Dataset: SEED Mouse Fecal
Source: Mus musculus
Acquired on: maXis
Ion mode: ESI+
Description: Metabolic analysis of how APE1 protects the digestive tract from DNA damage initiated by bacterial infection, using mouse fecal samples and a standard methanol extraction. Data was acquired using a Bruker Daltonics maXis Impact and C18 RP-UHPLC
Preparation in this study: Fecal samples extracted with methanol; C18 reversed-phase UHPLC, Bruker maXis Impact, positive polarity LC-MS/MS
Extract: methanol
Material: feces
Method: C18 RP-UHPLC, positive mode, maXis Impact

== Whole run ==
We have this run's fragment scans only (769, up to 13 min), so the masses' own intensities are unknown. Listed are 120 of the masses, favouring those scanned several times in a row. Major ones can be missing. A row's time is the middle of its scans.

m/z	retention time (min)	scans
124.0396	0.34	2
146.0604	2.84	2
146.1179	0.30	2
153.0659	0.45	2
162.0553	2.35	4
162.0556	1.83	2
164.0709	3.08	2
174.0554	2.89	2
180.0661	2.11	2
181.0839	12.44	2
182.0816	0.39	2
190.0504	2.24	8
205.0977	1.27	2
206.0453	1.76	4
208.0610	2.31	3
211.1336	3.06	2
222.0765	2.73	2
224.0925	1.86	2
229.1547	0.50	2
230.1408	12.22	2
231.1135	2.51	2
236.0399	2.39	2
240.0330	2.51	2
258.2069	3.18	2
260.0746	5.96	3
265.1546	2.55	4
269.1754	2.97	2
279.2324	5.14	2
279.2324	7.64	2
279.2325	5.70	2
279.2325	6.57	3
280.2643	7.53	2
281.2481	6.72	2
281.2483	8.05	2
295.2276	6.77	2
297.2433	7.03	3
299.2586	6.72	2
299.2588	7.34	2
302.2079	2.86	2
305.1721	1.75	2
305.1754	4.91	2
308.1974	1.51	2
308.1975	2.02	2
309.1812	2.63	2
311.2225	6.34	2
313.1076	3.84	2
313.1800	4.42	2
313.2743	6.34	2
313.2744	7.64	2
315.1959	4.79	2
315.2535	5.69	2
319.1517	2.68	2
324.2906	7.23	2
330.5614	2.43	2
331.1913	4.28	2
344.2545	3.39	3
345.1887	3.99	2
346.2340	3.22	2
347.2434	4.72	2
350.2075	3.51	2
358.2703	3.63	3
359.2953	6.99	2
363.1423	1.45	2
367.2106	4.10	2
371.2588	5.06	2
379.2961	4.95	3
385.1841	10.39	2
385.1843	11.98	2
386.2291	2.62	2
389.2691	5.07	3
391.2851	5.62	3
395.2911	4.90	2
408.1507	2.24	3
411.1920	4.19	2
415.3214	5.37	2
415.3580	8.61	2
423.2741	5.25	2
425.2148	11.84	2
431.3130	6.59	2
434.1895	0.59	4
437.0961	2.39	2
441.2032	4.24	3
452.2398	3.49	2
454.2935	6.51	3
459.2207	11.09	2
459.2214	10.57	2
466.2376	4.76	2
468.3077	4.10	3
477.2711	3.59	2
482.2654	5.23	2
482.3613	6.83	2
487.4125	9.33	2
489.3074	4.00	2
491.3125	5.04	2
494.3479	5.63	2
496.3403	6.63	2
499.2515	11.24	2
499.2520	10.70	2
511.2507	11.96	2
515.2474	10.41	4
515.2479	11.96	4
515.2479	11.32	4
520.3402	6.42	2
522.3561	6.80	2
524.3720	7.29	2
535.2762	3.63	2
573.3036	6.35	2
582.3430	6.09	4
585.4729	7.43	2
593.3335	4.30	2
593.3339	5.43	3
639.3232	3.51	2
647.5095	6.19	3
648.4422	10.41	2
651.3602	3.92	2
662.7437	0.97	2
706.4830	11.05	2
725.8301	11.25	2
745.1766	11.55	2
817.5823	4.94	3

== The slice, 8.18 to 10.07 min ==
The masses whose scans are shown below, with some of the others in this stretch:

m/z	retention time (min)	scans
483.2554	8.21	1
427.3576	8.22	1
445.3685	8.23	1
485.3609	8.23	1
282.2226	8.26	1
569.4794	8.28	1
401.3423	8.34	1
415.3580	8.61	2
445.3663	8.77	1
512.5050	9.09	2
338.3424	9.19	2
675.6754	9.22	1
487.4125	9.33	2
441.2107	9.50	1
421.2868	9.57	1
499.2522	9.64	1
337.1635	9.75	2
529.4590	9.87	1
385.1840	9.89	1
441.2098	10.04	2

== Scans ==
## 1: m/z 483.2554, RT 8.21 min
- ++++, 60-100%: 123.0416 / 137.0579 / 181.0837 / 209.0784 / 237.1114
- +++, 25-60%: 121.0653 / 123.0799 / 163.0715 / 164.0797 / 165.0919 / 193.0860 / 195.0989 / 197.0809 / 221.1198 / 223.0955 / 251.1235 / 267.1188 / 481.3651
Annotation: Low-mass fragments fit 165.0919 C10H13O2+, 121.0653 C8H9O+. No formula scored well. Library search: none.

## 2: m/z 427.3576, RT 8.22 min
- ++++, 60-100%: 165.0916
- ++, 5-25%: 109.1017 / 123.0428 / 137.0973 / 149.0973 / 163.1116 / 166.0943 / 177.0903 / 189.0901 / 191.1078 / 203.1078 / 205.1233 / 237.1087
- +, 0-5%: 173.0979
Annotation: Ion C29H47O2+, likely [M+H]+ of C29H46O2; structure open. Class: Prenol lipids.
Structure candidates for C29H46O2 [M+H]+, most likely first: CC(C)=CCCC(C)=CCCC(C)CCCC1(C)CCc2c(C)c(O)c(C)c(C)c2O1, p=15%; Cc1c(C)c2c(c(C)c1O)CCC(C)(CCCC(C)CC=CC(C)C=CCC(C)C)O2, p=5%; CC(C)=CCCC(C)CCCC(C)=CCCC1(C)CCc2c(C)c(O)c(C)c(C)c2O1 (in silico), p=3%; not listed, p=77%
Fragment ions: 109.1017 = C8H13+; 137.0973 = C9H13O+; 149.0973 = C10H13O+; 163.1116 = C11H15O+; 165.0916 = C10H13O2+; 191.1078 = C12H15O2+; 203.1078 = C13H15O2+; 205.1233 = C13H17O2+

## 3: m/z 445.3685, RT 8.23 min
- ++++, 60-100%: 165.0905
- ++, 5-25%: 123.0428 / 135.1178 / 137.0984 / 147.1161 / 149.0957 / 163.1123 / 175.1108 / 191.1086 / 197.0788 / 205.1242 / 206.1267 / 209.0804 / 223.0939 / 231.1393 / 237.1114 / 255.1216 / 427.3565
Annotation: Ion C29H49O3+, likely [M+H]+ of C29H48O3; structure open. Class: Prenol lipids.
Fragment ions: 135.1178 = C10H15+; 149.0957 = C10H13O+; 163.1123 = C11H15O+; 165.0905 = C10H13O2+; 231.1393 = C15H19O2+

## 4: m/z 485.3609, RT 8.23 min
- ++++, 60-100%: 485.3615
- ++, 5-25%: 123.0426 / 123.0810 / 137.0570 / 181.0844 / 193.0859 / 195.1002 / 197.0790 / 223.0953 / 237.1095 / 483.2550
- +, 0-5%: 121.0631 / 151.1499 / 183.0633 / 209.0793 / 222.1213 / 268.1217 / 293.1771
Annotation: Ion C29H50NaO4+, likely [M+Na]+ of C29H50O4; structure open. Class: Prenol lipids. This ion alone may not settle the call.
Fragment ions: 121.0631 = C6H10NaO+; 123.0426 = C5H8NaO2+; 137.0570 = C6H10NaO2+; 181.0844 = C8H14NaO3+; 183.0633 = C7H12NaO4+; 193.0859 = C11H13O3+; 195.1002 = C9H16NaO3+; 197.0790 = C8H14NaO4+; 209.0793 = C9H14NaO4+; 223.0953 = C10H16NaO4+; 237.1095 = C11H18NaO4+; 485.3615 = C29H50NaO4+ precursor

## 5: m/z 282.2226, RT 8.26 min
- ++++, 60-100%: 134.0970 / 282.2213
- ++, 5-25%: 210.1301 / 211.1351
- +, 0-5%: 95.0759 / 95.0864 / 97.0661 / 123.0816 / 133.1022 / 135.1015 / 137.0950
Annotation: Ion C20H28N+, likely [M+H]+ of C20H27N; structure open. Class: Benzene and substituted derivatives.
Structure candidates for C20H27N [M+H]+, most likely first: N-phenyl-4-(2,4,4-trimethylpentan-2-yl)aniline, CC(C)(C)CC(C)(C)c1ccc(Nc2ccccc2)cc1, p=32%; DBDPA, CC(C)(C)c1ccc(Nc2ccc(C(C)(C)C)cc2)cc1, p=4%; not listed, p=64%
Fragment ions: 95.0864 = C7H11+ (loss of C13H17N); 133.1022 = C10H13+ (loss of C10H15N); 134.0970 = C9H12N+ (loss of C11H16); 211.1351 = C15H17N+•; 282.2213 = C20H28N+ precursor

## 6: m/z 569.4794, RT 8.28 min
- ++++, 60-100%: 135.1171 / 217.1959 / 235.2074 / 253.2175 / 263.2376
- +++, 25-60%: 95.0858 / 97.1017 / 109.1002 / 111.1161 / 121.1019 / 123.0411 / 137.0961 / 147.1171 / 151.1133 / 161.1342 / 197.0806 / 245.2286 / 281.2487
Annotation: Tentative composition C34H65O6+. This ion alone may not settle the call.
Fragment ions: 95.0858 = C7H11+; 97.1017 = C7H13+; 111.1161 = C8H15+; 121.1019 = C9H13+; 135.1171 = C10H15+; 137.0961 = C9H13O+; 147.1171 = C11H15+; 197.0806 = C10H13O4+; 217.1959 = C16H25+; 253.2175 = C16H29O2+; 263.2376 = C18H31O+; 281.2487 = C18H33O2+

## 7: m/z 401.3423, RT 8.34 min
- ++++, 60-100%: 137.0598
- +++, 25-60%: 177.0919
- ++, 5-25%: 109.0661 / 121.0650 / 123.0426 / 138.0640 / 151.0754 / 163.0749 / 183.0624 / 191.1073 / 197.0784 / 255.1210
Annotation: Tentative composition C27H45O2+. This scan alone may not settle the call.
Fragment ions: 121.0650 = C8H9O+; 137.0598 = C8H9O2+; 151.0754 = C9H11O2+; 163.0749 = C10H11O2+; 177.0919 = C11H13O2+; 191.1073 = C12H15O2+

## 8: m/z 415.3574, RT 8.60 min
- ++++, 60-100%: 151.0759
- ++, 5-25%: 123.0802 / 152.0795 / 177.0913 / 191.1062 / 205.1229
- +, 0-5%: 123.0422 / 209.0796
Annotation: Tentative composition C28H47O2+. Class: Prenol lipids.
Structure candidates for C28H46O2 [M+H]+, most likely first: CC(C)=CCCC(C)CCCC(C)CCCC1(C)CCc2cc(O)c(C)c(C)c2O1, p=28%; CC(C)=CCCC(C)CCCC(C)CCCC1(C)CCc2c(C)c(O)cc(C)c2O1, p=13%; not listed, p=59%
Fragment ions: 151.0759 = C9H11O2+; 177.0913 = C11H13O2+; 191.1062 = C12H15O2+; 205.1229 = C13H17O2+

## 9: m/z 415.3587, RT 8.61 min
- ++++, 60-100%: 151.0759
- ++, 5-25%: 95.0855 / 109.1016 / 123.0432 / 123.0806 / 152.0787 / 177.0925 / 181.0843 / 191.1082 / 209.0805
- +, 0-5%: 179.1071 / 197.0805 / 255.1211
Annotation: Tentative composition C28H47O2+. Class: Prenol lipids. This scan alone may not settle the call.
Structure candidates for C28H46O2 [M+H]+, most likely first: CC(C)=CCCC(C)CCCC(C)CCCC1(C)CCc2cc(O)c(C)c(C)c2O1, p=23%; CC(C)=CCCC(C)CCCC(C)CCCC1(C)CCc2c(C)c(O)cc(C)c2O1, p=11%; not listed, p=66%
Fragment ions: 95.0855 = C7H11+; 109.1016 = C8H13+; 151.0759 = C9H11O2+; 177.0925 = C11H13O2+; 179.1071 = C11H15O2+

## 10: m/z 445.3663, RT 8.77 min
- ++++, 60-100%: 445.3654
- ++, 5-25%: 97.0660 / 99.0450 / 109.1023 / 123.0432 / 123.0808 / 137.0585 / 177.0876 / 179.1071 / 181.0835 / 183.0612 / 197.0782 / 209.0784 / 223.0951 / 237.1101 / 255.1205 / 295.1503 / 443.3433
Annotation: No formula scored well. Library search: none.

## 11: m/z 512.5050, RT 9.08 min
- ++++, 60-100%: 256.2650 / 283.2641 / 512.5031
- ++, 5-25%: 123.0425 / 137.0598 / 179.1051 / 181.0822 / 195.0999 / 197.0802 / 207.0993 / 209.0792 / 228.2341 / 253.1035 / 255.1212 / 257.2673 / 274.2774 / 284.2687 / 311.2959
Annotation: Tentative composition C32H66NO3+.
Fragment ions: 256.2650 = C16H34NO+; 283.2641 = C18H35O2+; 311.2959 = C20H39O2+; 512.5031 = C32H66NO3+ precursor

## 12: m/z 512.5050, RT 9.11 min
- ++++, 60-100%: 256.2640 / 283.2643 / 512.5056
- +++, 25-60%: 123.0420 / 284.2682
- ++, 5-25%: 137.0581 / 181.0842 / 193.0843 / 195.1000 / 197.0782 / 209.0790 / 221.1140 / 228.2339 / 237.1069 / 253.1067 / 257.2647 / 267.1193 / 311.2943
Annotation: Tentative composition C32H66NO3+. This scan alone may not settle the call.

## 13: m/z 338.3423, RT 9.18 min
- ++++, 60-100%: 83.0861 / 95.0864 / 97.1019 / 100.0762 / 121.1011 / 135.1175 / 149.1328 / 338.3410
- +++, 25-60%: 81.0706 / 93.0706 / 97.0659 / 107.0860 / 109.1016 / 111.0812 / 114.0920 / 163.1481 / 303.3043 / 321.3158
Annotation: Composition C22H44NO+; not identified further. Class: Fatty Acyls.
Fragment ions: 81.0706 = C6H9+; 83.0861 = C6H11+; 93.0706 = C7H9+; 95.0864 = C7H11+; 97.0659 = C6H9O+; 97.1019 = C7H13+; 100.0762 = C5H10NO+; 107.0860 = C8H11+; 109.1016 = C8H13+; 111.0812 = C7H11O+; 114.0920 = C6H12NO+; 121.1011 = C9H13+; 135.1175 = C10H15+; 149.1328 = C11H17+; 163.1481 = C12H19+; 303.3043 = C22H39+ (loss of H2O + NH3); 321.3158 = C22H41O+ (loss of NH3); 338.3410 = C22H44NO+ precursor

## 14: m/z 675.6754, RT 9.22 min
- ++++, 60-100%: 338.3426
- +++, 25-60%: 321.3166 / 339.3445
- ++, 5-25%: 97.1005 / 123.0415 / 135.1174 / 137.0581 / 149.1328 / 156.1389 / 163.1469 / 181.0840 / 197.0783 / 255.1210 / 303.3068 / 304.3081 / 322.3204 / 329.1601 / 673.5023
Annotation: A weak lead: FA 22:1 amide, C22H43NO, [2M+H]+. This ion alone may not settle the call.
Fragment ions: 97.1005 = C7H13+; 135.1174 = C10H15+; 149.1328 = C11H17+; 156.1389 = C9H18NO+; 321.3166 = C22H41O+; 338.3426 = C22H44NO+

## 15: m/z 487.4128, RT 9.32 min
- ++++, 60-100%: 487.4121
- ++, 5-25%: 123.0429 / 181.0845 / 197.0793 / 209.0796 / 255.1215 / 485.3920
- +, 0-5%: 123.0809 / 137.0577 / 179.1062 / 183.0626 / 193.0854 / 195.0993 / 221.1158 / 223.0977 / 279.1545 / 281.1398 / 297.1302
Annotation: No formula scored well. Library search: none.

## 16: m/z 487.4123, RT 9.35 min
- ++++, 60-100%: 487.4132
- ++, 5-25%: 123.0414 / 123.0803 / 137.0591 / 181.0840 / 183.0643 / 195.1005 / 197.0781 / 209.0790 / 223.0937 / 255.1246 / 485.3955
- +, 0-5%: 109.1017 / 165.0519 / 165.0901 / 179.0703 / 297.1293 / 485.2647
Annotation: Low-mass fragments fit 109.1017 C8H13+. No formula scored well. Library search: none.

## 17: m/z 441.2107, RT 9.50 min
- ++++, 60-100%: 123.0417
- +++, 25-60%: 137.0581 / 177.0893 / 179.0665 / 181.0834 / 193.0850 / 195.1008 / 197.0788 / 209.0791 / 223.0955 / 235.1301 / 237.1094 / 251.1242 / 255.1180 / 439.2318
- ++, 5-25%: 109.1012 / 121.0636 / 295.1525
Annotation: Mass differences fit C6H10O4 to 295.1525. Low-mass fragments fit 109.1012 C8H13+. No formula scored well. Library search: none.

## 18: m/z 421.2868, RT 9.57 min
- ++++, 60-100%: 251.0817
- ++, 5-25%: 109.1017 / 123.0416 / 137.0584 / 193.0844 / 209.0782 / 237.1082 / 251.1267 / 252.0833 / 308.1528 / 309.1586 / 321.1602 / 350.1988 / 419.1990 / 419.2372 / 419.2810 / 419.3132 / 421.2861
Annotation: Ion C27H37N2O2+, likely [M+H]+ of C27H36N2O2; structure open. Class: Anthracenes. This scan alone may not settle the call.
Structure candidates for C27H36N2O2 [M+H]+, most likely first: 1-(2-ethylhexylamino)-4-(pentylamino)anthracene-9,10-dione, CCCCCNc1ccc(NCC(CC)CCCC)c2c1C(=O)c1ccccc1C2=O, p=8%; CCCCCCCCNc1ccc(NCCCCC)c2c1C(=O)c1ccccc1C2=O (in silico), p=8%; CCCCC(CC)CNc1ccc(NCCC(C)C)c2c1C(=O)c1ccccc1C2=O, p=7%; not listed, p=77%
Fragment ions: 109.1017 = C8H13+; 251.0817 = C15H11N2O2+ (loss of C12H26); 308.1528 = C19H20N2O2+•; 321.1602 = C20H21N2O2+ (loss of C7H16); 350.1988 = C22H26N2O2+•; 421.2861 = C27H37N2O2+ precursor

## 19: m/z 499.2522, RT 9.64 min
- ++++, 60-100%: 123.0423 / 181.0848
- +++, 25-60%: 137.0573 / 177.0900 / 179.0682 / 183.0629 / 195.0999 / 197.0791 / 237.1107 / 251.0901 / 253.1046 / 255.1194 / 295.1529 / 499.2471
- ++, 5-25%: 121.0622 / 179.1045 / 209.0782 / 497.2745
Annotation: No formula scored well. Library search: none.

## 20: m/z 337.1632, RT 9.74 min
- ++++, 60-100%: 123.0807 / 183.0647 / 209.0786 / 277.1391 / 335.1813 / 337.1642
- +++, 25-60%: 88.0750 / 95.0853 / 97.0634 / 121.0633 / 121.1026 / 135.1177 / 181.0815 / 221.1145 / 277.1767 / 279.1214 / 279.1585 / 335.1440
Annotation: Tentative composition C16H26NaO6+. The call may need more than this one scan.
Fragment ions: 95.0853 = C7H11+; 97.0634 = C4H10NaO+; 121.0633 = C6H10NaO+; 135.1177 = C10H15+; 183.0647 = C9H11O4+ (loss of C7H15NaO2); 209.0786 = C9H14NaO4+ (loss of C7H12O2); 221.1145 = C11H18NaO3+ (loss of C5H8O3); 279.1214 = C13H20NaO5+ (loss of C3H6O); 279.1585 = C14H24NaO4+ (loss of C2H2O2); 337.1642 = C16H26NaO6+ precursor

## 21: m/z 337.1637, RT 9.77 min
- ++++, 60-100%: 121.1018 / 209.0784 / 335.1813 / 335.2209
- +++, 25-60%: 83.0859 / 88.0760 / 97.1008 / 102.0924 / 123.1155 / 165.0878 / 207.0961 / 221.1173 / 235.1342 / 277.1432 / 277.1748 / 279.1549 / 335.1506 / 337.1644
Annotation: Mass differences fit C2H4O2 to 277.1432. Low-mass fragments fit 121.1018 C9H13+, 88.0760 C4H10NO+, 83.0859 C6H11+. No formula scored well. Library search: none.

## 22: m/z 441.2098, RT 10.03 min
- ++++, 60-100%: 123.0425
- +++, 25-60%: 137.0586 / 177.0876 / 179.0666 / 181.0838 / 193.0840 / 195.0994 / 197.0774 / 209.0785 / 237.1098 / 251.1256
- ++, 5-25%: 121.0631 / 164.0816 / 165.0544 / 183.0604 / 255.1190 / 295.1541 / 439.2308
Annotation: Ion C20H34NaO9+, likely [M+Na]+ of C20H34O9; structure open. This scan alone may not settle the call.
Fragment ions: 121.0631 = C6H10NaO+; 123.0425 = C5H8NaO2+; 137.0586 = C6H10NaO2+; 165.0544 = C9H9O3+; 181.0838 = C8H14NaO3+; 193.0840 = C9H14NaO3+; 195.0994 = C9H16NaO3+; 209.0785 = C9H14NaO4+; 237.1098 = C11H18NaO4+; 251.1256 = C12H20NaO4+ (loss of C8H14O5); 295.1541 = C16H23O5+

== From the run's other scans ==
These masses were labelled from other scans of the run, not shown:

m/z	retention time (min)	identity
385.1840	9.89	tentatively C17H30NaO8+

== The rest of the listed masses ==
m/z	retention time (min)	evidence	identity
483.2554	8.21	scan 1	unlabelled
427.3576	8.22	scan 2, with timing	probably [M+H-H2O]+ of the molecule that gives 445.3685 (C29H48O3)
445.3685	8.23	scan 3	probably C29H48O3 [M+H]+
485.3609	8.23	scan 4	probably C29H50O4 [M+Na]+
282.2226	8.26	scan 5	probably C20H27N [M+H]+
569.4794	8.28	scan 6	tentatively C34H65O6+
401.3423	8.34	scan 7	tentatively C27H45O2+
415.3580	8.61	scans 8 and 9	tentatively C28H47O2+
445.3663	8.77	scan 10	unlabelled
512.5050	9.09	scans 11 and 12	tentatively C32H66NO3+
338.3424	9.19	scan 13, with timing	probably [M+H]+ of the molecule that gives 675.6754 (tentatively FA 22:1 amide), usually a lab contaminant
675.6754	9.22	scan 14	tentatively FA 22:1 amide, C22H43NO [2M+H]+, usually a lab contaminant
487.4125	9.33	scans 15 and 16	unlabelled
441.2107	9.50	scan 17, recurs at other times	unlabelled (perhaps background, or a peak's tail)
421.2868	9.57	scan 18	probably C27H36N2O2 [M+H]+
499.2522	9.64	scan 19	unlabelled
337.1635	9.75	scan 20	tentatively C16H26NaO6+
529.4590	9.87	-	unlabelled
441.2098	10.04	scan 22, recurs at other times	probably C20H34O9 [M+Na]+ (perhaps background, or a peak's tail)

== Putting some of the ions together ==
- At 8.23 min, 2 masses probably come from one molecule, C29H48O3: 445.3685 [M+H]+ and 427.3576 [M+H-H2O]+.
- At 9.22 min, 2 masses probably come from one molecule, tentatively FA 22:1 amide (C22H43NO), usually a lab contaminant: 675.6754 [2M+H]+ and 338.3424 [M+H]+.